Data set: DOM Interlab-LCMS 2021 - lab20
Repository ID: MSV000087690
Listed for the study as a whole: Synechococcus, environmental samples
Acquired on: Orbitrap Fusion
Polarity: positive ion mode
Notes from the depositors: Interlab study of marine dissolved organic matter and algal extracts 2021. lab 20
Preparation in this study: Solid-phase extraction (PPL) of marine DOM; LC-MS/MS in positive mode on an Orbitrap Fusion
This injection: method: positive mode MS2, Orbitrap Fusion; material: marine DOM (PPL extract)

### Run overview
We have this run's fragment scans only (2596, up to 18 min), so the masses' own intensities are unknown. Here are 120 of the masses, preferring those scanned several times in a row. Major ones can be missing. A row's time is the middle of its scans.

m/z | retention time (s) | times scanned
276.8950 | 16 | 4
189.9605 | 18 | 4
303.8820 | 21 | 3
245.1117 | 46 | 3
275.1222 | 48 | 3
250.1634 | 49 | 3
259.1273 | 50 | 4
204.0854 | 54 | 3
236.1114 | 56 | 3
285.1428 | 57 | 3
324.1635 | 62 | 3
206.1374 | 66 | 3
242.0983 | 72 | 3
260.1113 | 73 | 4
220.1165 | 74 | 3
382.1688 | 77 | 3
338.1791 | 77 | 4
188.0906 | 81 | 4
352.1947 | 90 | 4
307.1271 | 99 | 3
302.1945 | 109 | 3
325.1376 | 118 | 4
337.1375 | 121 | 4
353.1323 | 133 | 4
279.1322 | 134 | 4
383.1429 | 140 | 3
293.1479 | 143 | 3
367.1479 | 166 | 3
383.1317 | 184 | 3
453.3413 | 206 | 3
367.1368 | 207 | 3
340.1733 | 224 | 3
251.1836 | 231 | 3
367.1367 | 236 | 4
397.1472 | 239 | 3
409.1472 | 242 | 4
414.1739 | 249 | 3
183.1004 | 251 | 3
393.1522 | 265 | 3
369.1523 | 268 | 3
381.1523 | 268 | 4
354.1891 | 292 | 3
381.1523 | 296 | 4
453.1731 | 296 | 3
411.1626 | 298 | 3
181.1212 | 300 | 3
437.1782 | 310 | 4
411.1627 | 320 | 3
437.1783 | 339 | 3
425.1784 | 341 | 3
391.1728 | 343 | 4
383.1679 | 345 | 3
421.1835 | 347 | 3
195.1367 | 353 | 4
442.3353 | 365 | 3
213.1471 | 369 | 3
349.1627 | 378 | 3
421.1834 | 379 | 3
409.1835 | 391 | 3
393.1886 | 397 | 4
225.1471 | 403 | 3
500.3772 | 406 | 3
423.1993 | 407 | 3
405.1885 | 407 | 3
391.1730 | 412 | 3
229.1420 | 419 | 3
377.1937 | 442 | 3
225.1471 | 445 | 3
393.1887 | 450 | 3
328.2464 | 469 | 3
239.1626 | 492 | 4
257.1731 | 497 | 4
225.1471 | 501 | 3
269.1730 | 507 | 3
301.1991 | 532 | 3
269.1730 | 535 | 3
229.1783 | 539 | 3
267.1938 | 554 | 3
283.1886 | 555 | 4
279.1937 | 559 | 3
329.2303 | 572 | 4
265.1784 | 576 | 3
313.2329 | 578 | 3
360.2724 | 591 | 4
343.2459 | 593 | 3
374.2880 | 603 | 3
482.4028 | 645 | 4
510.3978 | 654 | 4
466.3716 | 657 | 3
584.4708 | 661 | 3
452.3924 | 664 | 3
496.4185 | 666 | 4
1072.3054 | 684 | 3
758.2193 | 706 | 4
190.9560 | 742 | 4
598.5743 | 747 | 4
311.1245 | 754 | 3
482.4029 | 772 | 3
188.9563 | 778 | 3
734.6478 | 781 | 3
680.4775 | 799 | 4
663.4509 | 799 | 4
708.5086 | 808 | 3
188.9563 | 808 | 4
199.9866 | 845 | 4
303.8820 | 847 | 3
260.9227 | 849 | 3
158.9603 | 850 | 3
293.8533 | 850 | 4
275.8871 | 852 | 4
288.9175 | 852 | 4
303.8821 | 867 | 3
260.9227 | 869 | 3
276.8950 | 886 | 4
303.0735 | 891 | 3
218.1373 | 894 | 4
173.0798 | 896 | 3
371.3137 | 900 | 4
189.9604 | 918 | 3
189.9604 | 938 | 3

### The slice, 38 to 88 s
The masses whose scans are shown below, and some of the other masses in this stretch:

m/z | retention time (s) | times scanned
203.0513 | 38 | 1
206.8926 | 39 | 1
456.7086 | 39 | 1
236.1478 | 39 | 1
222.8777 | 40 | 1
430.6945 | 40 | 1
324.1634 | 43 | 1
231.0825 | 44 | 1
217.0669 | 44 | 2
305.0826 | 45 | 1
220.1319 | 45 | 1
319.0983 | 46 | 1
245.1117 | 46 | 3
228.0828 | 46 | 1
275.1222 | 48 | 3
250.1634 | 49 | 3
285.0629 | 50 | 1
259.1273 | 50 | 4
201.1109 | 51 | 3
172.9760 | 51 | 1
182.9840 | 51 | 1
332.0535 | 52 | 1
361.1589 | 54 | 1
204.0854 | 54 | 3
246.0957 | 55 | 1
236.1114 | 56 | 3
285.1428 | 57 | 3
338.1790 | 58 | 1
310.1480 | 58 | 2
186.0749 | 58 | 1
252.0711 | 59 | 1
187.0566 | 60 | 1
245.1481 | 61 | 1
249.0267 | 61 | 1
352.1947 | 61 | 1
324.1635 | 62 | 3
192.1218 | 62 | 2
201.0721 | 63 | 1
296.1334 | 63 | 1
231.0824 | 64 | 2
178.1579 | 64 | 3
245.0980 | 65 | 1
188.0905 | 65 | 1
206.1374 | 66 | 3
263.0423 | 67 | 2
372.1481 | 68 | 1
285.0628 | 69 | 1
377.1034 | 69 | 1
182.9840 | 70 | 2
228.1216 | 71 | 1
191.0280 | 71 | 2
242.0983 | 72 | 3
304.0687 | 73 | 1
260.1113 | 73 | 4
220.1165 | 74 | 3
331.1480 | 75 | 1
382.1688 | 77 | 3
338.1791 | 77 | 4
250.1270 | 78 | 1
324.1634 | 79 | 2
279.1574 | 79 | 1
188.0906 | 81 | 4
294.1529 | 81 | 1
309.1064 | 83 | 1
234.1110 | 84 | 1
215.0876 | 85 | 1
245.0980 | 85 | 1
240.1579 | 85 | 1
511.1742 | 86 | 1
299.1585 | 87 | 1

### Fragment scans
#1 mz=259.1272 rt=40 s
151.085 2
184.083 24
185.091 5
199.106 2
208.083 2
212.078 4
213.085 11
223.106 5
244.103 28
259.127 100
C11H19N2O5+; most likely C11H18N2O5 as [M+H]+. No structure assigned.
Fragment ions: m/z 259.127 precursor | m/z 244.103 C10H16N2O5+• | m/z 223.106 C11H15N2O3+ (2 H2O lost) | m/z 213.085 C9H13N2O4+ (C2H6O lost) | m/z 212.078 C9H12N2O4+• | m/z 199.106 C9H15N2O3+ (C2H4O2 lost) | m/z 185.091 C8H13N2O3+ (C3H6O2 lost) | m/z 184.083 C8H12N2O3+• | m/z 151.085 C8H11N2O+ (C3H8O4 lost)
Ranked candidates for C11H18N2O5 [M+H]+: aplysiapalythine C, CN=C1CC(O)(CO)CC(NCC(=O)O)=C1OC, p=0.29 | COC1=C(NC=C(O)CO)CC(O)(CO)CC1=N (in silico), p=0.06 | not listed, p=0.65

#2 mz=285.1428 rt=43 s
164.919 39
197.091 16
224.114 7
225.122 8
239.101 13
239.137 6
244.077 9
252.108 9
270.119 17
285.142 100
Likely Palythene, CC=CNC1=C(OC)C(=NCC(=O)O)CC(O)(CO)C1 (C13H20N2O5, [M+H]+). Class: Carboxylic acids and derivatives.
Fragment ions: m/z 285.142 precursor | m/z 270.119 C12H18N2O5+• | m/z 252.108 C12H16N2O4+• | m/z 239.137 C12H19N2O3+ (CH2O2 lost) | m/z 239.101 C11H15N2O4+ (C2H6O lost) | m/z 225.122 C11H17N2O3+ (piece *N=C1CC(O)(CO)CC(NC=CC)=C1OC) | m/z 224.114 C11H16N2O3+• | m/z 197.091 C9H13N2O3+ (C4H8O2 lost)
Ranked candidates for C13H20N2O5 [M+H]+: Palythene, CC=CNC1=C(OC)C(=NCC(=O)O)CC(O)(CO)C1, p=0.73 | not listed, p=0.27

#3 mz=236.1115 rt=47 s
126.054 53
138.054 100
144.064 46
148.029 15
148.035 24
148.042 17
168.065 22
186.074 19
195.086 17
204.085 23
[M+H]+ of C9H17NO6; a weak lead is Methyl 2-acetamido-2-deoxy-glucopyranoside, COC1OC(CO)C(O)C(O)C1NC(C)=O or something close to it. Class: Organooxygen compounds.
Fragment ions: m/z 204.085 C8H14NO5+ (CH4O lost) | m/z 186.074 C8H12NO4+ | m/z 168.065 C8H10NO3+ | m/z 144.064 C6H10NO3+ (C3H8O3 lost) | m/z 138.054 C7H8NO2+ | m/z 126.054 C6H8NO2+
Ranked candidates for C9H17NO6 [M+H]+: Methyl 2-acetamido-2-deoxy-glucopyranoside, COC1OC(CO)C(O)C(O)C1NC(C)=O, p=0.43 | COC1C(O)C(CO)OC(O)C1NC(C)=O, p=0.12 | COC1OC(CO)C(O)C(NC(C)=O)C1O, p=0.08 | COC1C(CO)OC(O)C(NC(C)=O)C1O, p=0.04 | COC1OC(C(O)CO)C(O)C1NC(C)=O, p=0.03 | not listed, p=0.30

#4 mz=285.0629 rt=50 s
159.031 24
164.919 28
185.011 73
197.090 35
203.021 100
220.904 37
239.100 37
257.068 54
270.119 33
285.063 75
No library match. No formula scored well. Losses from the precursor: CO to 257.068.

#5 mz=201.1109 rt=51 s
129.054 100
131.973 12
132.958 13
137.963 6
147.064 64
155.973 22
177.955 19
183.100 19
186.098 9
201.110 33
C10H17O4+; most likely C10H16O4 as [M+H]+. No structure assigned.
Fragment ions: m/z 201.110 precursor | m/z 183.100 C10H15O3+ (H2O lost) | m/z 147.064 C6H11O4+ (C4H6 lost) | m/z 129.054 C6H9O3+ (C4H8O lost)

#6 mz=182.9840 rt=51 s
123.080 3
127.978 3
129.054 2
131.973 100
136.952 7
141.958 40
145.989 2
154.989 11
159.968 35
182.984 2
Reads as inorganic or metal-containing ion.

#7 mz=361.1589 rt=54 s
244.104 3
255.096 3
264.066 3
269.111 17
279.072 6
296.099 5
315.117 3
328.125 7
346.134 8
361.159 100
C15H25N2O8+; most likely C15H24N2O8 as [M+H]+. No structure assigned. A better scan would help confirm this.
Fragment ions: m/z 361.159 precursor | m/z 346.134 C14H22N2O8+• | m/z 315.117 C13H19N2O7+ (C2H6O lost) | m/z 296.099 C13H16N2O6+• | m/z 279.072 C13H13NO6+• | m/z 269.111 C12H17N2O5+ (C3H8O3 lost) | m/z 255.096 C11H15N2O5+ (C4H10O3 lost) | m/z 244.104 C10H16N2O5+•

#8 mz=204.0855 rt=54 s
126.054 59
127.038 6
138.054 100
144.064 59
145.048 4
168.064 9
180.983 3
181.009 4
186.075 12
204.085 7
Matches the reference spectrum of N-acetylglucosamine. Formula C8H15NO6, ion [M+H-H2O]+, structure CC(O)=NC1C(O)OC(CO)C(O)C1O. Ambiguous: N-Acetyl-D-Mannosamine (CC(=O)NC(C=O)C(O)C(O)C(O)CO) fits too.
Fragment ions: m/z 204.085 precursor | m/z 186.075 C8H12NO4+ (H2O lost) | m/z 168.064 C8H10NO3+ (2 H2O lost) | m/z 144.064 C6H10NO3+ (C2H4O2 lost) | m/z 138.054 C7H8NO2+ | m/z 127.038 C6H7O3+ (C2H7NO2 lost) | m/z 126.054 C6H8NO2+ (C2H6O3 lost)

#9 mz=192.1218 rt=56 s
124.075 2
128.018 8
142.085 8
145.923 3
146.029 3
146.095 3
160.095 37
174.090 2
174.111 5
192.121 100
C8H18NO4+; most likely C8H17NO4 as [M+H]+. No structure assigned.
Fragment ions: m/z 192.121 precursor | m/z 174.111 C8H16NO3+ (H2O lost) | m/z 160.095 C7H14NO3+ (CH4O lost) | m/z 142.085 C7H12NO2+ | m/z 124.075 C7H10NO+
Ranked candidates for C8H17NO4 [M+H]+: CC(C)C(NC(C)C(O)O)C(=O)O, p=0.25 | not listed, p=0.75

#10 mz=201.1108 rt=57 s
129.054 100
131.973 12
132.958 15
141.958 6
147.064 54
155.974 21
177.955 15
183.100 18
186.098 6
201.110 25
C10H17O4+; most likely C10H16O4 as [M+H]+. No structure assigned.
Fragment ions: m/z 201.110 precursor | m/z 183.100 C10H15O3+ (H2O lost) | m/z 147.064 C6H11O4+ (C4H6 lost) | m/z 129.054 C6H9O3+ (C4H8O lost)

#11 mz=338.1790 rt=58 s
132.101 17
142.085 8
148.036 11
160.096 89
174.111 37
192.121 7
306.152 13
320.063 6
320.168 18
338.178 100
C14H28NO8+; most likely C14H27NO8 as [M+H]+. No structure assigned.
Fragment ions: m/z 338.178 precursor | m/z 320.168 C14H26NO7+ (H2O lost) | m/z 306.152 C13H24NO7+ (CH4O lost) | m/z 192.121 C8H18NO4+ (C6H10O4 lost) | m/z 174.111 C8H16NO3+ (C6H12O5 lost) | m/z 160.096 C7H14NO3+ (C7H14O5 lost) | m/z 142.085 C7H12NO2+ (C7H16O6 lost) | m/z 132.101 C6H14NO2+

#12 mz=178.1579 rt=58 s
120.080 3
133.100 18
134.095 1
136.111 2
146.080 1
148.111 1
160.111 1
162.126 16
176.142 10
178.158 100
C12H20N+; most likely C12H19N as [M+H]+. No structure assigned.
Fragment ions: m/z 178.158 precursor | m/z 162.126 C11H16N+ (CH4 lost) | m/z 148.111 C10H14N+ (C2H6 lost) | m/z 136.111 C9H14N+ (C3H6 lost) | m/z 134.095 C9H12N+ (C3H8 lost) | m/z 133.100 C10H13+ (C2H7N lost) | m/z 120.080 C8H10N+ (C4H10 lost)
Ranked candidates for C12H19N [M+H]+: 2,6-Diisopropylaniline, CC(C)c1cccc(C(C)C)c1N, p=0.31 | not listed, p=0.69

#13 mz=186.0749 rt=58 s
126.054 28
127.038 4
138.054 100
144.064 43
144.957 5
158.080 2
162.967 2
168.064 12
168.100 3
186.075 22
Elutes with scan 8, and the two masses fit one molecule, C8H15NO6, as [M+H-H2O]+ there and [M+H-2H2O]+ here. That would make the ion C8H12NO4+.
Fragment ions: m/z 186.075 precursor | m/z 168.064 C8H10NO3+ (H2O lost) | m/z 144.064 C6H10NO3+ (C2H2O lost) | m/z 138.054 C7H8NO2+ (CH4O2 lost) | m/z 126.054 C6H8NO2+ (C2H4O2 lost)

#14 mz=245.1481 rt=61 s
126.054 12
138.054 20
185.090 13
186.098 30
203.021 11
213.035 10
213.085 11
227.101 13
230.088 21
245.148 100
Best ion formula, uncertain: C11H21N2O4+.

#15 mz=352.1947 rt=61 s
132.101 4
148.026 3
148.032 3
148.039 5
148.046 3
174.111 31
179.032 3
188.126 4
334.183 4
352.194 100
C15H30NO8+; most likely C15H29NO8 as [M+H]+. No structure assigned.
Fragment ions: m/z 352.194 precursor | m/z 334.183 C15H28NO7+ (H2O lost) | m/z 188.126 C9H18NO3+ (C6H12O5 lost) | m/z 179.032 C9H7O4+ | m/z 174.111 C8H16NO3+ (C7H14O5 lost) | m/z 132.101 C6H14NO2+

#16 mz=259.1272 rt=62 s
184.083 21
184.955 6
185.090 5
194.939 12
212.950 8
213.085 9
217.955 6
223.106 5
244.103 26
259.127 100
C11H19N2O5+; most likely C11H18N2O5 as [M+H]+. No structure assigned.
Fragment ions: m/z 259.127 precursor | m/z 244.103 C10H16N2O5+• | m/z 223.106 C11H15N2O3+ (2 H2O lost) | m/z 213.085 C9H13N2O4+ (C2H6O lost) | m/z 185.090 C8H13N2O3+ (C3H6O2 lost) | m/z 184.083 C8H12N2O3+•

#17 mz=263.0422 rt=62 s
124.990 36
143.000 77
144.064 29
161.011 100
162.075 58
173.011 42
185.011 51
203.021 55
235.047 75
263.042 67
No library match. No formula scored well. Losses from the precursor: CO to 235.047, C2H4O2 to 203.021. By mass alone: 162.075 C6H12NO4+, 144.064 C6H10NO3+.

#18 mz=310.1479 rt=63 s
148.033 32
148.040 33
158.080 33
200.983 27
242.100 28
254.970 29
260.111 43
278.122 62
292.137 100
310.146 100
C12H24NO8+; most likely C12H23NO8 as [M+H]+. No structure assigned.
Fragment ions: m/z 310.146 precursor | m/z 292.137 C12H22NO7+ (H2O lost) | m/z 278.122 C11H20NO7+ (CH4O lost) | m/z 260.111 C11H18NO6+ | m/z 242.100 C11H16NO5+ | m/z 158.080 C7H12NO3+ (C5H12O5 lost)

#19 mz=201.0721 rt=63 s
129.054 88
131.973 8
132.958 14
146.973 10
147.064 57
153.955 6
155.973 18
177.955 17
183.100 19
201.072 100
Best ion formula, uncertain: C7H14NaO5+. This spectrum alone may not be enough to confirm it.
Fragment ions: m/z 201.072 precursor | m/z 147.064 C6H11O4+ (CH3NaO lost) | m/z 129.054 C6H9O3+

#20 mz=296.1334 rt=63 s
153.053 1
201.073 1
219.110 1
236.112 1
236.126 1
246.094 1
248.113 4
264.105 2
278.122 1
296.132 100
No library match. No formula scored well. Losses from the precursor: H2O to 278.122, C2H4O2 to 236.112.

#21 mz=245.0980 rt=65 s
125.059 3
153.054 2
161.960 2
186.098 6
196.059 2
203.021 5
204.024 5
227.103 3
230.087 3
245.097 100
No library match. No formula scored well.

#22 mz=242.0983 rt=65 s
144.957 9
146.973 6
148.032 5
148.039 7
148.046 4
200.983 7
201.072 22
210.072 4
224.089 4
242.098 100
The ion is C9H17NNaO5+. This ion alone may not settle the call.

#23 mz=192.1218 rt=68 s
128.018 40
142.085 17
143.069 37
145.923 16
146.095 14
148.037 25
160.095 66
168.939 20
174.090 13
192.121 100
Best ion formula, uncertain: C8H18NO4+. This spectrum alone may not be enough to confirm it.

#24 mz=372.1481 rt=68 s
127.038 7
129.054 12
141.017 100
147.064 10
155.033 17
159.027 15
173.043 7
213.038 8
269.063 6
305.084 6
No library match. No formula scored well. By mass alone: 159.027 C6H7O5+, 155.033 C7H7O4+, 147.064 C6H11O4+, 141.017 C6H5O4+, 129.054 C6H9O3+, 127.038 C6H7O3+.

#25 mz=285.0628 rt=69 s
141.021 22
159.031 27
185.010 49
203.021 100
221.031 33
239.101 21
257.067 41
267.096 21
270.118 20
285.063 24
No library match. No formula scored well. Losses from the precursor: CO to 257.067.

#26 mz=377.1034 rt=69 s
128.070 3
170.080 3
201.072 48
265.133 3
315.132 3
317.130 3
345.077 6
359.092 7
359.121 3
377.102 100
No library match. No formula scored well. Losses from the precursor: H2O to 359.092, CH4O to 345.077, C6H8O6 to 201.072. By mass alone: 170.080 C8H12NO3+, 128.070 C6H10NO2+.

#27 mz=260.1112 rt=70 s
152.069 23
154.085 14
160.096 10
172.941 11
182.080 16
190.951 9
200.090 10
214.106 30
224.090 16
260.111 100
C11H18NO6+; most likely C11H17NO6 as [M+H]+. No structure assigned.
Fragment ions: m/z 260.111 precursor | m/z 224.090 C11H14NO4+ (2 H2O lost) | m/z 214.106 C10H16NO4+ (CH2O2 lost) | m/z 200.090 C9H14NO4+ (C2H4O2 lost) | m/z 182.080 C9H12NO3+ (C2H6O3 lost) | m/z 160.096 C7H14NO3+ (C4H4O3 lost) | m/z 154.085 C8H12NO2+ (C3H6O4 lost) | m/z 152.069 C8H10NO2+ (C3H8O4 lost)

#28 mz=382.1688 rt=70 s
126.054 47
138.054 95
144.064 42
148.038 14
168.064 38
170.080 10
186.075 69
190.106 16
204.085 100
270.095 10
[M+H]+ of C15H27NO10; a weak lead is alpha-Fucp-(1->3)-GlcpNAcOMe, COC1OC(CO)C(O)C(OC2OC(C)C(O)C(O)C2O)C1NC(C)=O or something close to it. Class: Organooxygen compounds.
Fragment ions: m/z 270.095 C12H16NO6+ | m/z 204.085 C8H14NO5+ (C7H14O5 lost) | m/z 190.106 C8H16NO4+ (C7H12O6 lost) | m/z 186.075 C8H12NO4+ (C7H16O6 lost) | m/z 170.080 C8H12NO3+ | m/z 168.064 C8H10NO3+ | m/z 148.038 C8H6NO2+ | m/z 144.064 C6H10NO3+ | m/z 138.054 C7H8NO2+ | m/z 126.054 C6H8NO2+
Ranked candidates for C15H27NO10 [M+H]+: alpha-Fucp-(1->3)-GlcpNAcOMe, COC1OC(CO)C(O)C(OC2OC(C)C(O)C(O)C2O)C1NC(C)=O, p=0.14 | COC1OC(CO)C(OC2OC(C)C(O)C(O)C2O)C(O)C1NC(C)=O, p=0.04 | COC1OC(COC2OC(C)C(O)C(O)C2O)C(O)C(O)C1NC(C)=O, p=0.03 | not listed, p=0.79

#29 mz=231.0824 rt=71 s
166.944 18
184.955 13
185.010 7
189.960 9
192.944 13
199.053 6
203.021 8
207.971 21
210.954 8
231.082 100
Best ion formula, uncertain: C8H16NaO6+. This spectrum alone may not be enough to confirm it.

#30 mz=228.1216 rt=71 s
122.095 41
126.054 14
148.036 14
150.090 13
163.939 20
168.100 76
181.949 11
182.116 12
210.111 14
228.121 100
Best ion formula, uncertain: C11H18NO4+. This spectrum alone may not be enough to confirm it.
Fragment ions: m/z 228.121 precursor | m/z 210.111 C11H16NO3+ (H2O lost) | m/z 182.116 C10H16NO2+ (CH2O2 lost) | m/z 168.100 C9H14NO2+ (C2H4O2 lost) | m/z 150.090 C9H12NO+ (C2H6O3 lost) | m/z 126.054 C6H8NO2+ (C5H10O2 lost) | m/z 122.095 C8H12N+ (C3H6O4 lost)

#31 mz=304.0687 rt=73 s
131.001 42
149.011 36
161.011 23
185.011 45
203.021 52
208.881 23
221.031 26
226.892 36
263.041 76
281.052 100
Reads as metal adduct ion.

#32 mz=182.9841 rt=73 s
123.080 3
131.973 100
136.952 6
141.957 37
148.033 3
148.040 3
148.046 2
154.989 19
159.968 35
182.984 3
Reads as inorganic or metal-containing ion.

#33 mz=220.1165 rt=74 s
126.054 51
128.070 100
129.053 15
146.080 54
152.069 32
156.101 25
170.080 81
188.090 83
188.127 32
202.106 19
C9H18NO5+; most likely C9H17NO5 as [M+H]+. No structure assigned.
Fragment ions: m/z 202.106 C9H16NO4+ (H2O lost) | m/z 188.090 C8H14NO4+ (CH4O lost) | m/z 170.080 C8H12NO3+ | m/z 156.101 C8H14NO2+ (CH2O2 + H2O lost) | m/z 152.069 C8H10NO2+ | m/z 146.080 C6H12NO3+ (C3H6O2 lost) | m/z 129.053 C6H9O3+ (C3H9NO2 lost) | m/z 128.070 C6H10NO2+ (C3H8O3 lost) | m/z 126.054 C6H8NO2+

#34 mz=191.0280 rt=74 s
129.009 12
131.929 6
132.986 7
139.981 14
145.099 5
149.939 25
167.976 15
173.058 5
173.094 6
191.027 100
Likely calcium adduct ion: CaC5H13NO2S+.

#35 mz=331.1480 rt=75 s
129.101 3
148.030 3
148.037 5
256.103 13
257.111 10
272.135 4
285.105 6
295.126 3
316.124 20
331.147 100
C14H23N2O7+; most likely C14H22N2O7 as [M+H]+. No structure assigned.
Fragment ions: m/z 331.147 precursor | m/z 316.124 C13H20N2O7+• | m/z 295.126 C14H19N2O5+ (2 H2O lost) | m/z 285.105 C12H17N2O6+ (C2H6O lost) | m/z 272.135 C12H20N2O5+• | m/z 257.111 C11H17N2O5+ (C3H6O2 lost) | m/z 256.103 C11H16N2O5+• | m/z 129.101 C6H13N2O+

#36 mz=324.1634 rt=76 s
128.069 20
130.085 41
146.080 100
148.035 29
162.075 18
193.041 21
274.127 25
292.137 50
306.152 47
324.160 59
C13H26NO8+; most likely C13H25NO8 as [M+H]+. No structure assigned. Class: Organooxygen compounds.
Fragment ions: m/z 324.160 precursor | m/z 306.152 C13H24NO7+ (H2O lost) | m/z 292.137 C12H22NO7+ (CH4O lost) | m/z 274.127 C12H20NO6+ | m/z 162.075 C6H12NO4+ (C7H14O4 lost) | m/z 146.080 C6H12NO3+ (C7H14O5 lost) | m/z 130.085 C6H12NO2+ (C7H14O6 lost) | m/z 128.069 C6H10NO2+ (C7H16O6 lost)

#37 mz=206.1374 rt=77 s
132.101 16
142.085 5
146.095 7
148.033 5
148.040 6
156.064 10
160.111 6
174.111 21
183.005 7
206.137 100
C9H20NO4+; most likely C9H19NO4 as [M+H]+. No structure assigned.

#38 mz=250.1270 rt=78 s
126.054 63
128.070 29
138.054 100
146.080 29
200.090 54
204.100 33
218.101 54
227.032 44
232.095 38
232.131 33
C10H20NO6+; most likely C10H19NO6 as [M+H]+. No structure assigned. Class: Organooxygen compounds.
Fragment ions: m/z 218.101 C9H16NO5+ (CH4O lost) | m/z 200.090 C9H14NO4+ | m/z 146.080 C6H12NO3+ (C4H8O3 lost) | m/z 138.054 C7H8NO2+ | m/z 128.070 C6H10NO2+ (C4H10O4 lost) | m/z 126.054 C6H8NO2+

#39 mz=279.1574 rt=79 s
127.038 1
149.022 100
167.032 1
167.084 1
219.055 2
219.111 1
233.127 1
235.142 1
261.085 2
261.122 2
C16H23O4+; most likely C16H22O4 as [M+H]+. No structure assigned.
Fragment ions: m/z 149.022 C8H5O3+ (C8H18O lost)

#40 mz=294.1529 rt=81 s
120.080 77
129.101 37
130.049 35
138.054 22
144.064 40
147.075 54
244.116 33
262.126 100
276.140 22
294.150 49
C12H24NO7+; most likely C12H23NO7 as [M+H]+. No structure assigned.
Fragment ions: m/z 294.150 precursor | m/z 262.126 C11H20NO6+ (CH4O lost) | m/z 244.116 C11H18NO5+ | m/z 144.064 C6H10NO3+ (C6H14O4 lost) | m/z 138.054 C7H8NO2+ | m/z 130.049 C5H8NO3+ (C7H16O4 lost) | m/z 120.080 C8H10N+

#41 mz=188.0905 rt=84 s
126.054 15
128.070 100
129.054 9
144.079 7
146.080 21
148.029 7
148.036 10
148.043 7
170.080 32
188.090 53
C8H14NO4+; most likely C8H13NO4 as [M+H]+. No structure assigned.
Fragment ions: m/z 188.090 precursor | m/z 170.080 C8H12NO3+ (H2O lost) | m/z 146.080 C6H12NO3+ (C2H2O lost) | m/z 129.054 C6H9O3+ (C2H5NO lost) | m/z 128.070 C6H10NO2+ (C2H4O2 lost) | m/z 126.054 C6H8NO2+ (C2H6O2 lost)

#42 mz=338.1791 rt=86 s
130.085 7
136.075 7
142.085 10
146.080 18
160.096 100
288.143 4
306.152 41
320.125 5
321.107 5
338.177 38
The ion is C14H28NO8+. A better scan would help confirm this.
Fragment ions: m/z 338.177 precursor | m/z 306.152 C13H24NO7+ (CH4O lost) | m/z 288.143 C13H22NO6+ | m/z 160.096 C7H14NO3+ (C7H14O5 lost) | m/z 146.080 C6H12NO3+ (C8H16O5 lost) | m/z 142.085 C7H12NO2+ (C7H16O6 lost) | m/z 136.075 C8H10NO+ | m/z 130.085 C6H12NO2+

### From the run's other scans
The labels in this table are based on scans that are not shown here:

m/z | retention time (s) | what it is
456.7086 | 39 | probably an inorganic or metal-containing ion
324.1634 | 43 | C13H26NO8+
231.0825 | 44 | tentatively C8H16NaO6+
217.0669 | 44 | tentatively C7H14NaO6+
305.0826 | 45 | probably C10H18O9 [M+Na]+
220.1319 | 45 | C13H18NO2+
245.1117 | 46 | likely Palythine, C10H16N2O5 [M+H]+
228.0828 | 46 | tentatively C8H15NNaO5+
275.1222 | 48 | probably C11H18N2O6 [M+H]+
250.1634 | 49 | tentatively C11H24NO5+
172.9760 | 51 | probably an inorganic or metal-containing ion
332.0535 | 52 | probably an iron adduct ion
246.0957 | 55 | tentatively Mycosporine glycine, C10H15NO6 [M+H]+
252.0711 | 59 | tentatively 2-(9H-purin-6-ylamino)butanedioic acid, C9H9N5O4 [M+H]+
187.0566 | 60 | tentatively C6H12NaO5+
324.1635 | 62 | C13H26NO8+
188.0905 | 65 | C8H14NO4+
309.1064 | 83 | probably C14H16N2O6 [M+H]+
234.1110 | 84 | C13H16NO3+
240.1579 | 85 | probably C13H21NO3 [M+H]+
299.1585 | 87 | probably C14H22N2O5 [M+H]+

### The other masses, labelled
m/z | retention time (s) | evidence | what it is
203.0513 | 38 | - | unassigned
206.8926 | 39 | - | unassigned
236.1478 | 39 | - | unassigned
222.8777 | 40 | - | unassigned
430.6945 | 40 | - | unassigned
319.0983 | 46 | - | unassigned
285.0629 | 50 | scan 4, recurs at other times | unassigned (perhaps background, or a peak's tail)
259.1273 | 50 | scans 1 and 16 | probably C11H18N2O5 [M+H]+
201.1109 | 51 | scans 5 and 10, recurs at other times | probably C10H16O4 [M+H]+ (perhaps background, or a peak's tail)
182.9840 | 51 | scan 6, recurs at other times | probably an inorganic or metal-containing ion (perhaps background, or a peak's tail)
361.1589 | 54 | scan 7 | probably C15H24N2O8 [M+H]+
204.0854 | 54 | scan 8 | putatively N-acetylglucosamine or an isomer, C8H15NO6 [M+H-H2O]+
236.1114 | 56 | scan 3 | tentatively Methyl 2-acetamido-2-deoxy-glucopyranoside or an isomer, C9H17NO6 [M+H]+
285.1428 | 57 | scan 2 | likely Palythene, C13H20N2O5 [M+H]+
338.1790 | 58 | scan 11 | probably C14H27NO8 [M+H]+
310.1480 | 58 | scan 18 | probably C12H23NO8 [M+H]+
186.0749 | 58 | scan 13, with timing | probably [M+H-2H2O]+ of the molecule that gives 204.0854 (putatively N-acetylglucosamine or an isomer)
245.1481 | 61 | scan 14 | tentatively C11H21N2O4+
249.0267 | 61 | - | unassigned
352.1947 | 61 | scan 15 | probably C15H29NO8 [M+H]+
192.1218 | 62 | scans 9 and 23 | probably C8H17NO4 [M+H]+
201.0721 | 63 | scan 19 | tentatively C7H14NaO5+
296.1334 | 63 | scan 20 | unassigned
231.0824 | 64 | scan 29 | tentatively C8H16NaO6+
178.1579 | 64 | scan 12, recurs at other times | probably C12H19N [M+H]+ (perhaps background, or a peak's tail)
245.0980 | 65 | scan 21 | unassigned
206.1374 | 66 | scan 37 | probably C9H19NO4 [M+H]+
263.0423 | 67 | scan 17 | unassigned
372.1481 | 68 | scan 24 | unassigned
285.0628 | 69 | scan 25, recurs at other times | unassigned (perhaps background, or a peak's tail)
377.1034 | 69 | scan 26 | unassigned
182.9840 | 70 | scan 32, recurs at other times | probably an inorganic or metal-containing ion (perhaps background, or a peak's tail)
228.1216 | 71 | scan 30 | tentatively C11H18NO4+
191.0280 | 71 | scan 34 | probably a calcium adduct ion
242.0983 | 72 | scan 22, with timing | probably [M+Na]+ of the molecule that gives 220.1165 (C9H17NO5)
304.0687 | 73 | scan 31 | probably a metal adduct ion
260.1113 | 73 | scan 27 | probably C11H17NO6 [M+H]+
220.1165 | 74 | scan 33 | probably C9H17NO5 [M+H]+
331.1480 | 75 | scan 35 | probably C14H22N2O7 [M+H]+
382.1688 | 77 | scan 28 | tentatively alpha-Fucp-(1->3)-GlcpNAcOMe or an isomer, C15H27NO10 [M+H]+
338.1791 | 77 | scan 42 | probably C14H28NO8+
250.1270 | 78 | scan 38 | probably C10H19NO6 [M+H]+
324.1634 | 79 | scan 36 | probably C13H25NO8 [M+H]+
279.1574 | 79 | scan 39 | probably C16H22O4 [M+H]+
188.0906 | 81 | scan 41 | probably C8H13NO4 [M+H]+
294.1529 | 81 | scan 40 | probably C12H23NO7 [M+H]+
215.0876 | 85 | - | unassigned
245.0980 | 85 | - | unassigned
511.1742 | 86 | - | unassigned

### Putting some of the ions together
- At 54 s, 2 masses probably come from one molecule, putatively N-acetylglucosamine or an isomer (C8H15NO6): 204.0854 [M+H-H2O]+ and 186.0749 [M+H-2H2O]+.
- At 74 s, 2 masses probably come from one molecule, C9H17NO5: 220.1165 [M+H]+ and 242.0983 [M+Na]+.